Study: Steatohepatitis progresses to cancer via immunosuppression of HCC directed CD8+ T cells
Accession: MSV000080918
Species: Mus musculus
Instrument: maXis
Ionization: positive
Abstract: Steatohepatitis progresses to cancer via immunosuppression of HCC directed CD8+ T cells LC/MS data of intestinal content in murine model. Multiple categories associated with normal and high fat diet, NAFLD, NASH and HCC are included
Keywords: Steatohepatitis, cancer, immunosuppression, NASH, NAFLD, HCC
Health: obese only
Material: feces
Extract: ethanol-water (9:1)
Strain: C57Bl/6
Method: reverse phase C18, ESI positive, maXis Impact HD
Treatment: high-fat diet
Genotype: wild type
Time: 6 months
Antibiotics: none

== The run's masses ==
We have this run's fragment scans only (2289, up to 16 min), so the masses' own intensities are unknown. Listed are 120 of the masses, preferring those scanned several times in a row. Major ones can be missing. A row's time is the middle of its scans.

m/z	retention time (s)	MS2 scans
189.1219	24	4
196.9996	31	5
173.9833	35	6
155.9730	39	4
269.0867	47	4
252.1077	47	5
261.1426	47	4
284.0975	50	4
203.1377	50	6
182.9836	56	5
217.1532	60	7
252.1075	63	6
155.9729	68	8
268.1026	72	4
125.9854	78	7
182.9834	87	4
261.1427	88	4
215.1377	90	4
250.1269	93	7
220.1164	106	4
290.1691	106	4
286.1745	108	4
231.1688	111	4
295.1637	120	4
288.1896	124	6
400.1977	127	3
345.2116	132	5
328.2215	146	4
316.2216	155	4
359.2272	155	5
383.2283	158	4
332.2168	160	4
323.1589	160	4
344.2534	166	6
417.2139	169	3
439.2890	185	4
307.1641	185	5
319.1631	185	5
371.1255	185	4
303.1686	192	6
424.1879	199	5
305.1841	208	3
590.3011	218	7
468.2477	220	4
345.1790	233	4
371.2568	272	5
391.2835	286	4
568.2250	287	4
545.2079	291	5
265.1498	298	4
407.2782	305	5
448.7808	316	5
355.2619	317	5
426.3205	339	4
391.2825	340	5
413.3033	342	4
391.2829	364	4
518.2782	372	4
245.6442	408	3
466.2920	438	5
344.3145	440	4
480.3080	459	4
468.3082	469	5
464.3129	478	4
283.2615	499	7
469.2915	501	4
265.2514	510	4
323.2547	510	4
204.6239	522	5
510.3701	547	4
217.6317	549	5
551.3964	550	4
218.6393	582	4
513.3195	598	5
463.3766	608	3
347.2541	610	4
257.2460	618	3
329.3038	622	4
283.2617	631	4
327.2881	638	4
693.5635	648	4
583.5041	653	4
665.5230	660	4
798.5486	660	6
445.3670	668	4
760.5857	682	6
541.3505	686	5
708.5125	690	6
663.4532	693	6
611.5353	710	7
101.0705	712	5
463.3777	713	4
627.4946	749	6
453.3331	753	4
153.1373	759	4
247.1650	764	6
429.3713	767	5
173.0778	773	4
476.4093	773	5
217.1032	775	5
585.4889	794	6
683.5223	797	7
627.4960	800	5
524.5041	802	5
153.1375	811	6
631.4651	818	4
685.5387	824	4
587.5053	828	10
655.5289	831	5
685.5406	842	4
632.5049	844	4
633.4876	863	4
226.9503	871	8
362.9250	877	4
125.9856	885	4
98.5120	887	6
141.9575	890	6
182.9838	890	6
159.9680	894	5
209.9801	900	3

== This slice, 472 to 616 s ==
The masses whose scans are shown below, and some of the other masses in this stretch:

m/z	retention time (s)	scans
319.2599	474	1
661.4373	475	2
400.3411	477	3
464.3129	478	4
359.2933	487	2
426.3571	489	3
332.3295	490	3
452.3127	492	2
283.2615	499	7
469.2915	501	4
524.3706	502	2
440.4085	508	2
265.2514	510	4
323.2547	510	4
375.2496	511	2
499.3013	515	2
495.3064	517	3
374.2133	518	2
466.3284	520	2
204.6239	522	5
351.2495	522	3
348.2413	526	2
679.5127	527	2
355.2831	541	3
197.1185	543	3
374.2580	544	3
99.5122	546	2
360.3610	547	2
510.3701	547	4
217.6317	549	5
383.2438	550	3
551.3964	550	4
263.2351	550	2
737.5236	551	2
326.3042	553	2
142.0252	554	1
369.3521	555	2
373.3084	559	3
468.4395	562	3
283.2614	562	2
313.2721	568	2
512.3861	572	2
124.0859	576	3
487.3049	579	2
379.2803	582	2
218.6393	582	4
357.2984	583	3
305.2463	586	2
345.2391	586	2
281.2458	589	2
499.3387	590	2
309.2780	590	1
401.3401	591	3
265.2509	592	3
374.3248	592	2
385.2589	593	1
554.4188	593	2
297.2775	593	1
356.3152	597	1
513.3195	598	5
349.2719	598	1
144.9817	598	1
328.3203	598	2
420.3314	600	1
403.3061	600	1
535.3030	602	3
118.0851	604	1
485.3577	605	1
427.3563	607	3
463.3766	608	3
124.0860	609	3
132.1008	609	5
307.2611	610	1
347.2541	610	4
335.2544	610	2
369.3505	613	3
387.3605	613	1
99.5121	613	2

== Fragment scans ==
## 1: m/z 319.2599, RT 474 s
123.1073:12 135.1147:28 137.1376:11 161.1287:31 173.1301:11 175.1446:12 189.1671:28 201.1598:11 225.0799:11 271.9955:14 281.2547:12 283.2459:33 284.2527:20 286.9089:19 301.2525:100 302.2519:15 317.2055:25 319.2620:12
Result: Ion formula C19H36NaO2+; adduct and structure open. Another ion of the same compound would help confirm this.

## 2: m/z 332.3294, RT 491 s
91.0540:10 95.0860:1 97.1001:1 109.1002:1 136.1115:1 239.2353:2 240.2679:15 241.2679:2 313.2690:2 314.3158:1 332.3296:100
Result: [M]+ of C23H42N: Benzyl-dimethyl-tetradecylammonium, CCCCCCCCCCCCCC[N+](C)(C)Cc1ccccc1, or an isomer much like it. Likely class: Benzene and substituted derivatives.
Annotated peaks:
  m/z 332.3296 C23H42N+ precursor
  m/z 240.2679 C16H34N+ (loss of C7H8)
  m/z 109.1002 C8H13+
  m/z 95.0860 C7H11+
  m/z 91.0540 C7H7+

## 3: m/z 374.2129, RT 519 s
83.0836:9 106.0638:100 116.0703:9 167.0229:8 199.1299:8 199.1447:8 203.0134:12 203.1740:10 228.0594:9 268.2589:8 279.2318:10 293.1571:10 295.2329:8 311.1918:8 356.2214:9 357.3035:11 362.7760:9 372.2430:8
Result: Fragments with one fitting formula: 116.0703 C5H10NO2+, 83.0836 C6H11+. No confident formula. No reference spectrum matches.

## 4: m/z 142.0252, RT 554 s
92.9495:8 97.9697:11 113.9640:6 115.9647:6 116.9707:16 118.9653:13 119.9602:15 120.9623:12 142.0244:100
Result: Ion formula probably C2H9NO4P+.

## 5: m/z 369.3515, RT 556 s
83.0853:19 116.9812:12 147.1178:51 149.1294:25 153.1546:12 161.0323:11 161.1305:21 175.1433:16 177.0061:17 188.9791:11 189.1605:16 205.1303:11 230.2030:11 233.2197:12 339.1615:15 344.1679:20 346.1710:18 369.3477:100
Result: Ion formula probably C27H45+. This scan alone may not settle the call. Much of the strong signal is not assigned to this ion.

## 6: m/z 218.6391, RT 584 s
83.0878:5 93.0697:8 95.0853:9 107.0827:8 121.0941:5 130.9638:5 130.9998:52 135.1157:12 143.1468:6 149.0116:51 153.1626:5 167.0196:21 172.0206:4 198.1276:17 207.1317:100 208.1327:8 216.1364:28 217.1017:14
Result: No confident formula. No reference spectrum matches.

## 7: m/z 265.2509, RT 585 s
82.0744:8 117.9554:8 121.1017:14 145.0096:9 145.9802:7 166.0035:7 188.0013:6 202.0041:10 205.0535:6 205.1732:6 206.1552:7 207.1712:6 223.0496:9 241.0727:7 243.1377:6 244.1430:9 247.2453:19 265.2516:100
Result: Ion formula C18H33O+; adduct and structure open. This scan alone may not settle the call.

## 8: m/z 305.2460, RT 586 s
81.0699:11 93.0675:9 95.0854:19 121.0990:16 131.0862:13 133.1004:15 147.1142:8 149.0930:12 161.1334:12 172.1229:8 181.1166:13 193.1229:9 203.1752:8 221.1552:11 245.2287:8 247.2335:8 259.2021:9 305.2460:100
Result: Ion formula C20H33O2+; adduct and structure open.

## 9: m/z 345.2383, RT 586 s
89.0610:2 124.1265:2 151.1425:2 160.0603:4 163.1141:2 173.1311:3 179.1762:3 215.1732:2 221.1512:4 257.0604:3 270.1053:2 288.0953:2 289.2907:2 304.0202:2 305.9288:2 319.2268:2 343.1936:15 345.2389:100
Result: Ion formula probably C22H33O3+. This scan alone may not settle the call.

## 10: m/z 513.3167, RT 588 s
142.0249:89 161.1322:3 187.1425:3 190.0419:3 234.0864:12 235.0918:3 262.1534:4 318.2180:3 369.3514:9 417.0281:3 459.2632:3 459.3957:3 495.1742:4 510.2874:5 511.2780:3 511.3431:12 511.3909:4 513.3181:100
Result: C29H46NaO6+; most likely C29H46O6 as [M+Na]+. No structure assigned. This scan alone may not settle the call.

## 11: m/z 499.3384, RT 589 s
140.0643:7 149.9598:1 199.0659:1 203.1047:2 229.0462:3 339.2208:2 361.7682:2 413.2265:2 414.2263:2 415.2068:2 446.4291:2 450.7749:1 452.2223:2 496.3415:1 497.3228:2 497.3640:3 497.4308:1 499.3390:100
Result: Ion formula probably C24H52O8P+. This scan alone may not settle the call.

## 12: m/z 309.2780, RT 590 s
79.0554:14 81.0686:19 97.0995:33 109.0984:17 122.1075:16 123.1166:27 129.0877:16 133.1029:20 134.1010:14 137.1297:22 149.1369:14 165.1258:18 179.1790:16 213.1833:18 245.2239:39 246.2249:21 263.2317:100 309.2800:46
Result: Ion formula C20H37O2+; adduct and structure open. Much of the strong signal is not assigned to this ion.

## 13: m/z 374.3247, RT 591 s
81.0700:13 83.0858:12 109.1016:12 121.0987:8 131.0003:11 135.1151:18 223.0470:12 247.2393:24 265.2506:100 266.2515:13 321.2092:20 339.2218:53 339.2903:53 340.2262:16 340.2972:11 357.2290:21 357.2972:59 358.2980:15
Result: Likely the lipid MG 18:1 (C21H40O4, [M+NH4]+).
Annotated peaks:
  m/z 357.2972 C21H41O4+ (loss of NH3)
  m/z 339.2903 C21H39O3+ (loss of H2O + NH3)
  m/z 265.2506 C18H33O+
  m/z 247.2393 C18H31+
  m/z 135.1151 C10H15+
  m/z 109.1016 C8H13+
  m/z 83.0858 C6H11+
  m/z 81.0700 C6H9+

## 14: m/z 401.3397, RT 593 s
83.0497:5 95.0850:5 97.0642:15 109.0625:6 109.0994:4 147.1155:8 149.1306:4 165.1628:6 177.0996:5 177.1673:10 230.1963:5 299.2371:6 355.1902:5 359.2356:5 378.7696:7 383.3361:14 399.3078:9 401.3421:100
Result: Ion formula probably C27H45O2+.

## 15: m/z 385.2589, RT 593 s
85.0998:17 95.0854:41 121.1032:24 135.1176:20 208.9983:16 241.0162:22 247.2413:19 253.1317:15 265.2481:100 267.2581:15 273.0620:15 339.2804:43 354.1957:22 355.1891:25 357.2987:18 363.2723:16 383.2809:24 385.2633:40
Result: Ion formula probably C21H37O6+. The call may need more than this one scan. Much of the strong signal is not assigned to this ion.

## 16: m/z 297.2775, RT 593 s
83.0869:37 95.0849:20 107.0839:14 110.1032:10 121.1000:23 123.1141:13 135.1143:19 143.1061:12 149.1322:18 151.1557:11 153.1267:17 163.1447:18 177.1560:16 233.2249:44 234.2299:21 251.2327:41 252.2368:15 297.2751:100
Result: Likely the lipid FA 17:1 ethyl ester (C19H36O2, [M+H]+).

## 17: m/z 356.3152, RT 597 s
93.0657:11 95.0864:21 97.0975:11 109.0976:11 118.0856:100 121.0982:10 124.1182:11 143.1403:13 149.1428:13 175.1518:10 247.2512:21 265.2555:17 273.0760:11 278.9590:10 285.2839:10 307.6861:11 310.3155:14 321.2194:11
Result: Tentatively N-Palmitoyl valine, CCCCCCCCCCCCCCCC(=O)NC(C(=O)O)C(C)C or a related isomer (C21H41NO3, [M+H]+).

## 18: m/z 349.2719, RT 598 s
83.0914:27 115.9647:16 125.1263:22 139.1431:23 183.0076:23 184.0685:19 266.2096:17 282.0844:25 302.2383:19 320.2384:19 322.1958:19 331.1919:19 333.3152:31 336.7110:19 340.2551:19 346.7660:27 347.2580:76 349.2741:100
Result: Ion formula probably C22H37O3+. This scan alone may not settle the call. Much of the strong signal is not assigned to this ion.

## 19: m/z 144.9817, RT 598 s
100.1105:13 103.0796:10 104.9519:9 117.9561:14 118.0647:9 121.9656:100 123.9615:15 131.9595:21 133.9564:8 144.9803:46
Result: Reads as inorganic or metal-containing ion.

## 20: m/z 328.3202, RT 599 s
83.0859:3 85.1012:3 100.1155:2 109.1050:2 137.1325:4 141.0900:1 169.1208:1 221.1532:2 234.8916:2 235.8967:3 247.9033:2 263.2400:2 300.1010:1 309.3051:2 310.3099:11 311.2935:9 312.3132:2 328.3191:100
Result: Tentatively NAE 18:0, CCCCCCCCCCCCCCCCCC(=O)NCCO or a related isomer (C20H41NO2, [M+H]+).
Annotated peaks:
  m/z 328.3191 C20H42NO2+ precursor
  m/z 311.2935 C20H39O2+ (loss of NH3)
  m/z 310.3099 C20H40NO+ (loss of H2O)
  m/z 169.1208 C10H17O2+
  m/z 141.0900 C8H13O2+
  m/z 137.1325 C10H17+
  m/z 85.1012 C6H13+
  m/z 83.0859 C6H11+
Possible structures for C20H41NO2 [M+H]+ (probability):
  NAE 18:0, CCCCCCCCCCCCCCCCCC(=O)NCCO: 35%
  other: 65%

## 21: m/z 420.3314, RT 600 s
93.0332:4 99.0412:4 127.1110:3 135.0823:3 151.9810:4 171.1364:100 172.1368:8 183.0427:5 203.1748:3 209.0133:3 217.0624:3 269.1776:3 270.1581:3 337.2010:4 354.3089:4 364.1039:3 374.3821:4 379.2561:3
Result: Ion formula probably C22H46NO6+.
Annotated peaks:
  m/z 171.1364 C10H19O2+
  m/z 93.0332 C6H5O+

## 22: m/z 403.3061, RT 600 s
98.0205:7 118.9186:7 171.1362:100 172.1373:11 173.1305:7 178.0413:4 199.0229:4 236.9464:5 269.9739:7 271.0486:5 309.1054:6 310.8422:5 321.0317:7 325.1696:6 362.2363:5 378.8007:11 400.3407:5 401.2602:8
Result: Tentatively Triethylene glycol bis(2-ethylhexanoate), CCCCC(CC)C(=O)OCCOCCOCCOC(=O)C(CC)CCCC or a related isomer (C22H42O6, [M+H]+). This scan alone may not settle the call.
Annotated peaks:
  m/z 173.1305 C13H17+
  m/z 171.1362 C10H19O2+
Possible structures for C22H42O6 [M+H]+ (probability):
  Triethylene glycol bis(2-ethylhexanoate), CCCCC(CC)C(=O)OCCOCCOCCOC(=O)C(CC)CCCC: 40%
  CCCCC(CC)C(=O)OC(C)OCCOC(C)OC(=O)C(CC)CCCC: 4%
  other: 56%

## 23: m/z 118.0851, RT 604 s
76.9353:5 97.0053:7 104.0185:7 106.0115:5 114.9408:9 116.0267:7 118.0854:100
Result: Ion formula C5H12NO2+; adduct and structure open. This scan alone may not settle the call.

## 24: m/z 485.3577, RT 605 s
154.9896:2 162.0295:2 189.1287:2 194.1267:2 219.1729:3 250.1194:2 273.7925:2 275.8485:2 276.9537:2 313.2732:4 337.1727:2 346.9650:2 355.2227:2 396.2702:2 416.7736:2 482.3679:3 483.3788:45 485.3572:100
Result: Ion formula probably C31H49O4+. This scan alone may not settle the call.

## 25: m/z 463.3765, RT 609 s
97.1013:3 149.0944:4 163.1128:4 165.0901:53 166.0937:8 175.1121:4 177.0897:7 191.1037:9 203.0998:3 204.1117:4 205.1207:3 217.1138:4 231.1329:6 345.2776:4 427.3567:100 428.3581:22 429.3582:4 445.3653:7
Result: Tentatively Cc1c(C)c2c(c(C)c1O)CCC(C)(CCCC(C)CCCC(C)(O)CCCC(C)(C)O)O2 or a related isomer (C29H50O4, [M+H]+). Likely class: Prenol lipids.
Annotated peaks:
  m/z 445.3653 C29H49O3+ (loss of H2O)
  m/z 427.3567 C29H47O2+ (loss of 2 H2O)
  m/z 345.2776 C23H37O2+
  m/z 177.0897 C11H13O2+
  m/z 165.0901 C10H13O2+
  m/z 149.0944 C10H13O+
Possible structures for C29H50O4 [M+H]+ (probability):
  Cc1c(C)c2c(c(C)c1O)CCC(C)(CCCC(C)CCCC(C)(O)CCCC(C)(C)O)O2: 37%
  CC1=C(C)C(=O)C(CCC(C)(O)CCCC(C)CCCC(C)CCCC(C)(C)O)=C(C)C1=O: 10%
  Cc1c(C)c2c(c(C)c1O)CCC(C)(CCCC(C)CC(O)CC(C)CCCC(C)(C)O)O2: 9%
  Cc1c(C)c2c(c(C)c1O)CC(O)C(C)(CCCC(C)CCCC(C)CCCC(C)CO)O2 (in silico): 4%
  other: 40%

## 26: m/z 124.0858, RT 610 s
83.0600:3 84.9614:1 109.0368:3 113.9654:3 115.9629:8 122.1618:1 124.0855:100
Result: Ion formula probably C6H10N3+. This scan alone may not settle the call.

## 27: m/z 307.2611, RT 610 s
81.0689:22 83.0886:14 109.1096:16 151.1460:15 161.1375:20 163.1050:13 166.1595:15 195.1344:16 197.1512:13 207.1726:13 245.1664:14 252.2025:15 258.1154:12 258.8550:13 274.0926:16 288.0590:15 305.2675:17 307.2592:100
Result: Ion formula C20H35O2+; adduct and structure open. This scan alone may not settle the call. Much of the strong signal is not assigned to this ion.

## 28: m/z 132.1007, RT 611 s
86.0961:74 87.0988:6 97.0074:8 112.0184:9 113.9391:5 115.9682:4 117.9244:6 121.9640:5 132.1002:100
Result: C6H14NO2+; most likely C6H13NO2 as [M+H]+. No structure assigned. Likely class: Carboxylic acids and derivatives. This scan alone may not settle the call.
Annotated peaks:
  m/z 132.1002 C6H14NO2+ precursor
  m/z 86.0961 C5H12N+ (loss of CH2O2)
Possible structures for C6H13NO2 [M+H]+ (probability):
  Leucine, CC(C)CC(N)C(=O)O: 47%
  Isoleucine, CCC(C)C(N)C(=O)O: 6%
  other: 47%

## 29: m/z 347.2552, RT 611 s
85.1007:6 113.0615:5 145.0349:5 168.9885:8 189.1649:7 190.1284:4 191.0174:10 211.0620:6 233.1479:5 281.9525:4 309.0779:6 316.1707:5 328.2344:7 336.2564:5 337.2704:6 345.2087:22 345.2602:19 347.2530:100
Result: Ion formula probably C20H36NaO3+. This scan alone may not settle the call.

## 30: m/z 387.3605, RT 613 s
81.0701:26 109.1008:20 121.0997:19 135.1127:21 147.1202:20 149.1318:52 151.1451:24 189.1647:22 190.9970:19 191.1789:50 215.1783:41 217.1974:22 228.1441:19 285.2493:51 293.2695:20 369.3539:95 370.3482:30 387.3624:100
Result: Ion formula probably C27H47O+.

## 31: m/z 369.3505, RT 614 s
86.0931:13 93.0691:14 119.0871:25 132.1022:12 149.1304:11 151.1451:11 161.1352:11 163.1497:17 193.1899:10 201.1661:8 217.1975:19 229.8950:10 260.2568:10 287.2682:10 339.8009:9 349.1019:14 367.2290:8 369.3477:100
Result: Ion formula probably C27H45+. This scan alone may not settle the call.

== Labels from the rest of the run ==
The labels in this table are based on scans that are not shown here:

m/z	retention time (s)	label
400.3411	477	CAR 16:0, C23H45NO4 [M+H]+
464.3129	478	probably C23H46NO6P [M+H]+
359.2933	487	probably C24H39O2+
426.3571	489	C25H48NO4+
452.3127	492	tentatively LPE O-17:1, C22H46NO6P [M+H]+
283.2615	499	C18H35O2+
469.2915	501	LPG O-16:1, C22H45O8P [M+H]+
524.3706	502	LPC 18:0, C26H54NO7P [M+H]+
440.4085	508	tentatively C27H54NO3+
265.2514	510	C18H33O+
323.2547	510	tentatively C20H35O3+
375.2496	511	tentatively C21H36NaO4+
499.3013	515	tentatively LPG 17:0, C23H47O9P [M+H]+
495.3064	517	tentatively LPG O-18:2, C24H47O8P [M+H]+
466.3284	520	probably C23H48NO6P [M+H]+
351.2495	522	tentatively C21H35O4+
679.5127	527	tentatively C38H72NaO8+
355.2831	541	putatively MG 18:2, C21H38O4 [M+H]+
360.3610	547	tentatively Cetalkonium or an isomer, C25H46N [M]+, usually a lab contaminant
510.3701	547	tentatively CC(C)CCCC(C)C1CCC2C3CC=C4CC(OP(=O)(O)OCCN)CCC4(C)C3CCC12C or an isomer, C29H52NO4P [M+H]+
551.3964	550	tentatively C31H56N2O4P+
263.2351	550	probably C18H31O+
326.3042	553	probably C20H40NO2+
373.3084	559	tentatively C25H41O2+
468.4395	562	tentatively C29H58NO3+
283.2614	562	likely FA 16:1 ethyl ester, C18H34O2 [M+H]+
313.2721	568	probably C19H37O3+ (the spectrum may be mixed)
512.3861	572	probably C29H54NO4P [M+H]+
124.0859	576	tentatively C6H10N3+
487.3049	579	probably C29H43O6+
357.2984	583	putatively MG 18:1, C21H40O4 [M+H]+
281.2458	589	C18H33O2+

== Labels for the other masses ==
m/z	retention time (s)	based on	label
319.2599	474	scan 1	probably C19H36NaO2+
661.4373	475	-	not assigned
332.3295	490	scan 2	Benzyl-dimethyl-tetradecylammonium or an isomer, C23H42N [M]+, usually a lab contaminant
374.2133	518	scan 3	not assigned
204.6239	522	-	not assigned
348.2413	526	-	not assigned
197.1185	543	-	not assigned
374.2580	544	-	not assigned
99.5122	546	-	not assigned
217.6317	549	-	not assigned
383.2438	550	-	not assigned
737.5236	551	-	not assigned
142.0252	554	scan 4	tentatively C2H9NO4P+
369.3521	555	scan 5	tentatively C27H45+ (the spectrum may be mixed)
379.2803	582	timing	probably [M+Na]+ of the molecule that gives 357.2984 (putatively MG 18:1)
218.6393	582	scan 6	not assigned
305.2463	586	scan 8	probably C20H33O2+
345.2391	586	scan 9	tentatively C22H33O3+
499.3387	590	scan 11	tentatively C24H52O8P+
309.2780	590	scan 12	probably C20H37O2+ (the spectrum may be mixed)
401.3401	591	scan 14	tentatively C27H45O2+
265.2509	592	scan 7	probably C18H33O+
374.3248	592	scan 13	likely MG 18:1, C21H40O4 [M+NH4]+
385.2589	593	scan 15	tentatively C21H37O6+ (the spectrum may be mixed)
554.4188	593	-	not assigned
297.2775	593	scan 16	likely FA 17:1 ethyl ester, C19H36O2 [M+H]+
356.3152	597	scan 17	tentatively N-Palmitoyl valine or an isomer, C21H41NO3 [M+H]+
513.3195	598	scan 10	probably C29H46O6 [M+Na]+
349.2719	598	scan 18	tentatively C22H37O3+ (the spectrum may be mixed)
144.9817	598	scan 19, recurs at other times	probably an inorganic or metal-containing ion (perhaps background, or a peak's tail)
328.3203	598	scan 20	tentatively NAE 18:0 or an isomer, C20H41NO2 [M+H]+
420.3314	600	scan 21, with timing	probably [M+NH4]+ of the molecule that gives 403.3061 (tentatively Triethylene glycol bis(2-ethylhexanoate) or an isomer), usually a lab contaminant
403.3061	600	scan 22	tentatively Triethylene glycol bis(2-ethylhexanoate) or an isomer, C22H42O6 [M+H]+, usually a lab contaminant
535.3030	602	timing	probably [M+2Na-H]+ of the molecule that gives 513.3195 (C29H46O6)
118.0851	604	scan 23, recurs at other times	probably C5H12NO2+ (perhaps background, or a peak's tail)
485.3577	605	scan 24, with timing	tentatively C31H49O4+, though it may just be [M+Na]+ of the molecule that gives 463.3766 (C29H50O4)
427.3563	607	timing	probably [M+H-2H2O]+ of the molecule that gives 463.3766 (C29H50O4)
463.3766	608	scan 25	tentatively Cc1c(C)c2c(c(C)c1O)CCC(C)(CCCC(C)CCCC(C)(O)CCCC(C)(C)O)O2 or an isomer, C29H50O4 [M+H]+
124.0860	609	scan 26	tentatively C6H10N3+
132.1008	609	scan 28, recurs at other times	probably C6H13NO2 [M+H]+ (perhaps background, or a peak's tail)
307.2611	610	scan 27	probably C20H35O2+ (the spectrum may be mixed)
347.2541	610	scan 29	tentatively C20H36NaO3+
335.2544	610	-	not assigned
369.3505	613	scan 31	tentatively C27H45+
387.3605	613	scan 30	tentatively C27H47O+
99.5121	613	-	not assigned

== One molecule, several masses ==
- At 583 s, 2 masses probably come from one molecule, putatively MG 18:1 (C21H40O4): 357.2984 [M+H]+ and 379.2803 [M+Na]+.
- At 598 s, 2 masses probably come from one molecule, C29H46O6: 513.3195 [M+Na]+ and 535.3030 [M+2Na-H]+.
- At 600 s, 2 masses probably come from one molecule, tentatively Triethylene glycol bis(2-ethylhexanoate) or an isomer (C22H42O6), usually a lab contaminant: 403.3061 [M+H]+ and 420.3314 [M+NH4]+.
- At 608 s, 2 masses probably come from one molecule, tentatively Cc1c(C)c2c(c(C)c1O)CCC(C)(CCCC(C)CCCC(C)(O)CCCC(C)(C)O)O2 or an isomer (C29H50O4): 463.3766 [M+H]+ and 427.3563 [M+H-2H2O]+.